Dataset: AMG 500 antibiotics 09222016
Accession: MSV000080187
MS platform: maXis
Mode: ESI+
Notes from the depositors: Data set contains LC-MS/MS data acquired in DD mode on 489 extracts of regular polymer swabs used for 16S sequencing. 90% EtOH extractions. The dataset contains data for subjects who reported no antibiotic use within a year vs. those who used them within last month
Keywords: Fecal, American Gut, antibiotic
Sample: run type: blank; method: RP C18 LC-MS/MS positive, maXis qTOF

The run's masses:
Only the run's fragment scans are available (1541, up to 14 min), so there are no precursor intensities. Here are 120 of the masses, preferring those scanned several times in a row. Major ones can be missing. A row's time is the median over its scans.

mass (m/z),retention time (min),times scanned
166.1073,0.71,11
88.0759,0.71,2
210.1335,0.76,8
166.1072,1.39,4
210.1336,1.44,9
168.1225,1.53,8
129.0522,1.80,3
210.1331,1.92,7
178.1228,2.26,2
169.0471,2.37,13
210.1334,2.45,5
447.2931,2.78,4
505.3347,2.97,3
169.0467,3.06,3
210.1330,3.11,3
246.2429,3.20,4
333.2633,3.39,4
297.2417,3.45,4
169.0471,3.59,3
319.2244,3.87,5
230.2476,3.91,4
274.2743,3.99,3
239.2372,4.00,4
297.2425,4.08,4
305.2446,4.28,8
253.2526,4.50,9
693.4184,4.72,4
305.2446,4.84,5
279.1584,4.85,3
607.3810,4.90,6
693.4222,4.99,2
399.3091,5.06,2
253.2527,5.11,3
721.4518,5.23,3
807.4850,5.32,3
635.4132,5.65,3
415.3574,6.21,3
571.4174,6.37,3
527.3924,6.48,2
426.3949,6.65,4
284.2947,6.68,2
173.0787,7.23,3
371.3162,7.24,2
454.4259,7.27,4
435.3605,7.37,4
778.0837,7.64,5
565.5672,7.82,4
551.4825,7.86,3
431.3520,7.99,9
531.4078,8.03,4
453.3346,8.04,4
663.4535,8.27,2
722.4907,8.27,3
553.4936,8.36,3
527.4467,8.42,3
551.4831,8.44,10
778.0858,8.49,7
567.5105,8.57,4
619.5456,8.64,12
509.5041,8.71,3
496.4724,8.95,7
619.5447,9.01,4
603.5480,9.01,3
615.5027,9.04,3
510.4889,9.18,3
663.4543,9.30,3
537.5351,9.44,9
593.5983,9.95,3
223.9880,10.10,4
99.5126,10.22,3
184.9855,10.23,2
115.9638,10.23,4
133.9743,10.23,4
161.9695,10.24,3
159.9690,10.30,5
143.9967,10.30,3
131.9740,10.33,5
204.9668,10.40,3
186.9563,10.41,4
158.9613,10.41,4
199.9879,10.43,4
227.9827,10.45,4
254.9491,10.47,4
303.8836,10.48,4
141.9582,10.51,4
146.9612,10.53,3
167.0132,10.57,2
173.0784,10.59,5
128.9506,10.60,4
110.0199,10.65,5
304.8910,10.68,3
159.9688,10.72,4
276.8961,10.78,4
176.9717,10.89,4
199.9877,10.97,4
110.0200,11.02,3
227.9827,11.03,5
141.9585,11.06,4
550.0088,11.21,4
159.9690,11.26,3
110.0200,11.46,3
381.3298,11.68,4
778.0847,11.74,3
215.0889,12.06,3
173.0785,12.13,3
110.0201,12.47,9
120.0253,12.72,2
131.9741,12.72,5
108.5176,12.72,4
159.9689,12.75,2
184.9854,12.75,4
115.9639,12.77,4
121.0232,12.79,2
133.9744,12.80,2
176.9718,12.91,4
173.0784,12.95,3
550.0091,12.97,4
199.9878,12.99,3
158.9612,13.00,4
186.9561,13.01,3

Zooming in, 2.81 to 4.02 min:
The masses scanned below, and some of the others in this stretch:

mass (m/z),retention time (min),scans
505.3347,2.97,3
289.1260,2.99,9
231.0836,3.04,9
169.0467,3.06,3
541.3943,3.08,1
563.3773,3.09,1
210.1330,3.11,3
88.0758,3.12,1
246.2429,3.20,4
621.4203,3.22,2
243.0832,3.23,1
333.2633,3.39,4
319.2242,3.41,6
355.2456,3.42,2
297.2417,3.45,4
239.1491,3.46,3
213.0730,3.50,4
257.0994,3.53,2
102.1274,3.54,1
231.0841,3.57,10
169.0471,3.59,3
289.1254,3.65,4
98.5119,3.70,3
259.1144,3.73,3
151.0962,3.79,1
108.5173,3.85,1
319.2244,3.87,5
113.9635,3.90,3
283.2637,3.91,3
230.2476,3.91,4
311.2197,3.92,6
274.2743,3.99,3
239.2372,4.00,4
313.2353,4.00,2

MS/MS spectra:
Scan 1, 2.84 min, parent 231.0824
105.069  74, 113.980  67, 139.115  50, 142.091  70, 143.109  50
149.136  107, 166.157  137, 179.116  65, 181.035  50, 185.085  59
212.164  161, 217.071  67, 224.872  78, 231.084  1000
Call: Fragments with one fitting formula: 105.069 C8H9+.

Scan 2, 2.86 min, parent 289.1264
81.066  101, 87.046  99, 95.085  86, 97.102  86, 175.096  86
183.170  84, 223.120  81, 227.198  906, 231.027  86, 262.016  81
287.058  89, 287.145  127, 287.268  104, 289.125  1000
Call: Fragments with one fitting formula: 97.102 C7H13+, 95.085 C7H11+.

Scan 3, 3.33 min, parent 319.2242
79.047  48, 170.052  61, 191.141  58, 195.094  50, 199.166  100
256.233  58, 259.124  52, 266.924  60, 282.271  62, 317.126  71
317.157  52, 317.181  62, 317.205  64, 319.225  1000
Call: Composition C18H32NaO3+; not identified further. Another ion of the same compound would help confirm this.

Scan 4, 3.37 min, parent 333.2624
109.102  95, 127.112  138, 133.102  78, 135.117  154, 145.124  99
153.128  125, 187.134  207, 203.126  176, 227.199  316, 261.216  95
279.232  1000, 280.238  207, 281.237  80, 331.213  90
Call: Assigned product ions: 279.232 C18H31O2+, 227.199 C14H27O2+. Likely formula C18H36O5 ([M+H]+, ion C18H37O5+). Estimated probability 0.94. Likely class: Fatty Acyls.
Ranked candidates for C18H36O5 [M+H]+:
  9% 10,11,12-trihydroxyoctadecanoic acid, CCCCCCC(O)C(O)C(O)CCCCCCCCC(=O)O
  4% 9,11,12-trihydroxyoctadecanoic acid, CCCCCCC(O)C(O)CC(O)CCCCCCCC(=O)O
  4% 9,10,12-trihydroxyoctadecanoic acid, CCCCCCC(O)CC(O)C(O)CCCCCCCC(=O)O
  3% Isophloionolic acid, O=C(O)CCCCCCCC(O)C(O)CCCCCCCCO
  80% something else

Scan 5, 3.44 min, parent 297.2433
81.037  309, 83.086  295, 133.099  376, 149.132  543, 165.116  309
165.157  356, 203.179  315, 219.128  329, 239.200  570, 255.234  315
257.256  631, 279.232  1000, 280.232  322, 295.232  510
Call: Precursor loses H2O to 279.232. Fragments with one fitting formula: 149.132 C11H17+, 83.086 C6H11+.

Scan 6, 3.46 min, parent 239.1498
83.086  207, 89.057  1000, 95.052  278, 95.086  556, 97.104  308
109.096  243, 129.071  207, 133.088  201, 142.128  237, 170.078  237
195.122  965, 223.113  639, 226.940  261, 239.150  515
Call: No confident match or formula.

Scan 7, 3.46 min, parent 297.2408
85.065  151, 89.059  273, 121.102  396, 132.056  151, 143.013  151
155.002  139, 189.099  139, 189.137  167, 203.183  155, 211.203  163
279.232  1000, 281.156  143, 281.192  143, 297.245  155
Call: Composition C18H33O3+; not identified further. This scan alone may not settle the call.

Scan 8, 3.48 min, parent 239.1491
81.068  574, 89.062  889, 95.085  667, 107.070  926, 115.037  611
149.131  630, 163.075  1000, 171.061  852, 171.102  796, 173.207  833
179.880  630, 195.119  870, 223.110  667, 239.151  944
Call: Best ion formula, uncertain: C10H23O6+. This spectrum alone may not be enough to confirm it.

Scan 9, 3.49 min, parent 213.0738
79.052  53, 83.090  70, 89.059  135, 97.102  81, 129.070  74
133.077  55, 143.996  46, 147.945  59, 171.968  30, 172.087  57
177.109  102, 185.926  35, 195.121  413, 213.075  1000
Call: Fragments with one fitting formula: 129.070 C10H9+, 89.059 C4H9O2+.

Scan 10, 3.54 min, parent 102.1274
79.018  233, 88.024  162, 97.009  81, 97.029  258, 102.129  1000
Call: Best ion formula, uncertain: C6H16N+. This spectrum alone may not be enough to confirm it.

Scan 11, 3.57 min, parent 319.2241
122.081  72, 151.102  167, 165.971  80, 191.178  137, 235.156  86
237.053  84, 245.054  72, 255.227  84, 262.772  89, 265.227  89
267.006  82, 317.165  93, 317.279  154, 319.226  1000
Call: Composition C18H32NaO3+; not identified further. Another ion of the same compound would help confirm this.

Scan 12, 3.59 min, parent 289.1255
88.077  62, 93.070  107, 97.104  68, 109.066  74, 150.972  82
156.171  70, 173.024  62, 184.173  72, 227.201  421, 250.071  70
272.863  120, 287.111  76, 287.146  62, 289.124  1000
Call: Fragments with one fitting formula: 109.066 C7H9O+, 93.070 C7H9+.

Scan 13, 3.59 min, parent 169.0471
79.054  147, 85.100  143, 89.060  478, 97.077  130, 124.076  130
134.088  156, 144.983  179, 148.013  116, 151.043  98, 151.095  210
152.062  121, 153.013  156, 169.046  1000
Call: Fragments with one fitting formula: 89.060 C4H9O2+, 79.054 C6H7+.

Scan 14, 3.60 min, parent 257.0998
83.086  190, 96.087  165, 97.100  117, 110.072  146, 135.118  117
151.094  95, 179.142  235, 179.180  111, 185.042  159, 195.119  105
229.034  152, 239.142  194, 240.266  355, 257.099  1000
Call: Fragments with one fitting formula: 97.100 C7H13+, 83.086 C6H11+.

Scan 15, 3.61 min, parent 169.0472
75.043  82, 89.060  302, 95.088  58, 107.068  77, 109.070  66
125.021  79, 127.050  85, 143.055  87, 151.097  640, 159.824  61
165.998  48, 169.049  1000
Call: Fragments with one fitting formula: 127.050 C5H7N2O2+, 89.060 C4H9O2+, 75.043 C3H7O2+.

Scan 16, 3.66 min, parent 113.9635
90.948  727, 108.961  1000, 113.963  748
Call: Likely iron adduct ion: FeC2H4NO+. This scan alone may not settle the call. Estimated probability 0.90.

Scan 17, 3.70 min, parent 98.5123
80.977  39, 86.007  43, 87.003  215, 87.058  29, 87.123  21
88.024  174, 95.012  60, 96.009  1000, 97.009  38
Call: Not annotated.

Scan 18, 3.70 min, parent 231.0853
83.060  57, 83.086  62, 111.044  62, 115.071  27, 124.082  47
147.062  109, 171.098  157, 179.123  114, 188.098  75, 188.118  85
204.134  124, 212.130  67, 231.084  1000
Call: Fragments with one fitting formula: 83.086 C6H11+, 83.060 C4H7N2+.

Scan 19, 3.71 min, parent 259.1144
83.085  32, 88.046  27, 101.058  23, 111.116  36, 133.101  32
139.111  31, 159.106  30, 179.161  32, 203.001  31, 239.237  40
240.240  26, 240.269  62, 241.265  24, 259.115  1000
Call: Fragments with one fitting formula: 133.101 C10H13+, 83.085 C6H11+.

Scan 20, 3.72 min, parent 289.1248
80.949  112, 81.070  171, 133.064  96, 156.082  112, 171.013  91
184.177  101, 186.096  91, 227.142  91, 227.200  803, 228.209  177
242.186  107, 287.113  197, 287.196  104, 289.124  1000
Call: Fragments with one fitting formula: 81.070 C6H9+.

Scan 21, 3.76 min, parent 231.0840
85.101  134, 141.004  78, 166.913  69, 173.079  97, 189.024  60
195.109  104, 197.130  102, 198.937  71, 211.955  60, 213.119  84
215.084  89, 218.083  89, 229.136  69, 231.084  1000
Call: Not annotated.

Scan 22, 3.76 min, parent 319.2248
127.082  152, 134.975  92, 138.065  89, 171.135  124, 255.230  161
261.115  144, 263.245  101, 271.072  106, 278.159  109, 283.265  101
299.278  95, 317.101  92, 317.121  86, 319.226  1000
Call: Best ion formula, uncertain: C18H32NaO3+. Another ion of the same compound would help confirm this.

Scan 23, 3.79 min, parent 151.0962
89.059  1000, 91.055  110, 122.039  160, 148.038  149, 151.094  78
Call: Likely formula C6H14O4 ([M+H]+, ion C6H15O4+). Estimated probability 0.92. Likely class: Organooxygen compounds.
Ranked candidates for C6H14O4 [M+H]+:
  41% Triethylene glycol, OCCOCCOCCO
  59% something else

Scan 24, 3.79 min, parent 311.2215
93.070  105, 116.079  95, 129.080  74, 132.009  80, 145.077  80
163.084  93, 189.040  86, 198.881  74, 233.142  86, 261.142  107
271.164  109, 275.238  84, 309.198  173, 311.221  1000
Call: Best ion formula, uncertain: C18H31O4+. This scan alone may not settle the call.

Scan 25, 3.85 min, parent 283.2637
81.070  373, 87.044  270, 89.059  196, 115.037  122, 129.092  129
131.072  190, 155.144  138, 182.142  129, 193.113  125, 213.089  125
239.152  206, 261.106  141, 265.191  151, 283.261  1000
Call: Fragments: 87.044 C4H7O2+, 81.070 C6H9+. Best ion formula, uncertain: C18H35O2+.

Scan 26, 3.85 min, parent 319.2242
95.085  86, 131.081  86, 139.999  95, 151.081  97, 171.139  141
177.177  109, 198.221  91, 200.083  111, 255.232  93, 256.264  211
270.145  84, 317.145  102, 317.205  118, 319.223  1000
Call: Best ion formula, uncertain: C18H32NaO3+. Another ion of the same compound would help confirm this.

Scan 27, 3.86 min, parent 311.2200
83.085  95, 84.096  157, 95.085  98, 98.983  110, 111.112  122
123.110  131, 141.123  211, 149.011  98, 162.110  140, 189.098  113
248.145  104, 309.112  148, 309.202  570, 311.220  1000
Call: Best ion formula, uncertain: C18H31O4+. This scan alone may not settle the call. Much of the strong signal is not assigned to this ion.

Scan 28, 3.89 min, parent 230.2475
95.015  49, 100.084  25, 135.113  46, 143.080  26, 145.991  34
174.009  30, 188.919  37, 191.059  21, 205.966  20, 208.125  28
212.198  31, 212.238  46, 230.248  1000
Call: Best ion formula, uncertain: C14H32NO+.

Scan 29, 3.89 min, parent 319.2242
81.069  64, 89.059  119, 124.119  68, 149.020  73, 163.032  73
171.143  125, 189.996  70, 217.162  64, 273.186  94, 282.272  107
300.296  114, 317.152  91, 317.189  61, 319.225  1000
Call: Best ion formula, uncertain: C18H32NaO3+. Another ion of the same compound would help confirm this.

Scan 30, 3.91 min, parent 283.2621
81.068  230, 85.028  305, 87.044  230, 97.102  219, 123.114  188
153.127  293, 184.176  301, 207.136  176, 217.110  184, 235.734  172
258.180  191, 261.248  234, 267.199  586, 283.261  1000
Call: Best ion formula, uncertain: C18H35O2+. This scan alone may not settle the call. Much of the strong signal is not assigned to this ion.

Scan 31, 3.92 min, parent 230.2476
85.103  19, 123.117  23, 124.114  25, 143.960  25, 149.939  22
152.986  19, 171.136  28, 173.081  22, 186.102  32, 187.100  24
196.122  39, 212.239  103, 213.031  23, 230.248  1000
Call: Best ion formula, uncertain: C14H32NO+.

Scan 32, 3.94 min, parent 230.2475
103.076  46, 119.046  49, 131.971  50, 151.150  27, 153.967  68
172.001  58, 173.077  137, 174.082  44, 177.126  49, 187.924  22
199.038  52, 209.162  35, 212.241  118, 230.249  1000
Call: Best ion formula, uncertain: C14H32NO+.

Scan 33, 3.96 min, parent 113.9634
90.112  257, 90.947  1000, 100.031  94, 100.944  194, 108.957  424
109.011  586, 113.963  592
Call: Likely inorganic or metal-containing ion. Estimated probability 0.80.

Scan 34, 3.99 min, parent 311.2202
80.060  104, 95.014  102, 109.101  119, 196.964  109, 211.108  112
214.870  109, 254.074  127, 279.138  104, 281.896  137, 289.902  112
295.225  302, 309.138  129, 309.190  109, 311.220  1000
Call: Best ion formula, uncertain: C18H31O4+. This scan alone may not settle the call.

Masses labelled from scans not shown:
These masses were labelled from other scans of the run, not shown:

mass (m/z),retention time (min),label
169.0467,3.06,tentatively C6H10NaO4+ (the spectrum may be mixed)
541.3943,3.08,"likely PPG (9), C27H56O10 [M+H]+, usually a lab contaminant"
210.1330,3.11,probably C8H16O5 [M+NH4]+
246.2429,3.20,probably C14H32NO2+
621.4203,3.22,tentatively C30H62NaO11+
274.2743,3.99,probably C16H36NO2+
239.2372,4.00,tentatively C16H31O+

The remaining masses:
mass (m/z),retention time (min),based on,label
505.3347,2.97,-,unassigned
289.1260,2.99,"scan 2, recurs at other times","unassigned (perhaps background, or a peak's tail)"
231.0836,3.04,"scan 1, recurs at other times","unassigned (perhaps background, or a peak's tail)"
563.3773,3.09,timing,"probably [M+Na]+ of the molecule that gives 541.3943 (likely PPG (9)), usually a lab contaminant"
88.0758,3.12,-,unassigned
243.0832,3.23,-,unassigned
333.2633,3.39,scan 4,probably C18H36O5 [M+H]+
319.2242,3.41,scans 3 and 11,probably C18H32NaO3+
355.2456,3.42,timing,probably [M+Na]+ of the molecule that gives 333.2633 (C18H36O5)
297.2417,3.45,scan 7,probably C18H33O3+
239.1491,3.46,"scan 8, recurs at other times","tentatively C10H23O6+ (perhaps background, or a peak's tail)"
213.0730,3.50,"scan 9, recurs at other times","unassigned (perhaps background, or a peak's tail)"
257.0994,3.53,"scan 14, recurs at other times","unassigned (perhaps background, or a peak's tail)"
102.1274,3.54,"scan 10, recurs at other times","tentatively C6H16N+ (perhaps background, or a peak's tail)"
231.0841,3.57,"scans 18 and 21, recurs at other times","unassigned (perhaps background, or a peak's tail)"
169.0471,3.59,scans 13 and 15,unassigned
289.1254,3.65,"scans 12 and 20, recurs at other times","unassigned (perhaps background, or a peak's tail)"
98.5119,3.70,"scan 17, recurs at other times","unassigned (perhaps background, or a peak's tail)"
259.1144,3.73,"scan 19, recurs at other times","unassigned (perhaps background, or a peak's tail)"
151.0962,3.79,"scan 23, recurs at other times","probably C6H14O4 [M+H]+ (perhaps background, or a peak's tail)"
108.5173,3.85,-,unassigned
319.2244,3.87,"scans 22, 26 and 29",tentatively C18H32NaO3+
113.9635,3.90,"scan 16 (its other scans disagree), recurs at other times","probably an iron adduct ion (perhaps background, or a peak's tail)"
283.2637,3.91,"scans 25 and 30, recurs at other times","tentatively C18H35O2+ (perhaps background, or a peak's tail)"
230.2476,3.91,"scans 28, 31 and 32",tentatively C14H32NO+
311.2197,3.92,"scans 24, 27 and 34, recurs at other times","tentatively C18H31O4+ (perhaps background, or a peak's tail)"
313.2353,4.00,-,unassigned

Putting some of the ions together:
- At 3.08 min, 2 masses probably come from one molecule, likely PPG (9) (C27H56O10), usually a lab contaminant: 541.3943 [M+H]+ and 563.3773 [M+Na]+.
- At 3.39 min, 2 masses probably come from one molecule, C18H36O5: 333.2633 [M+H]+ and 355.2456 [M+Na]+.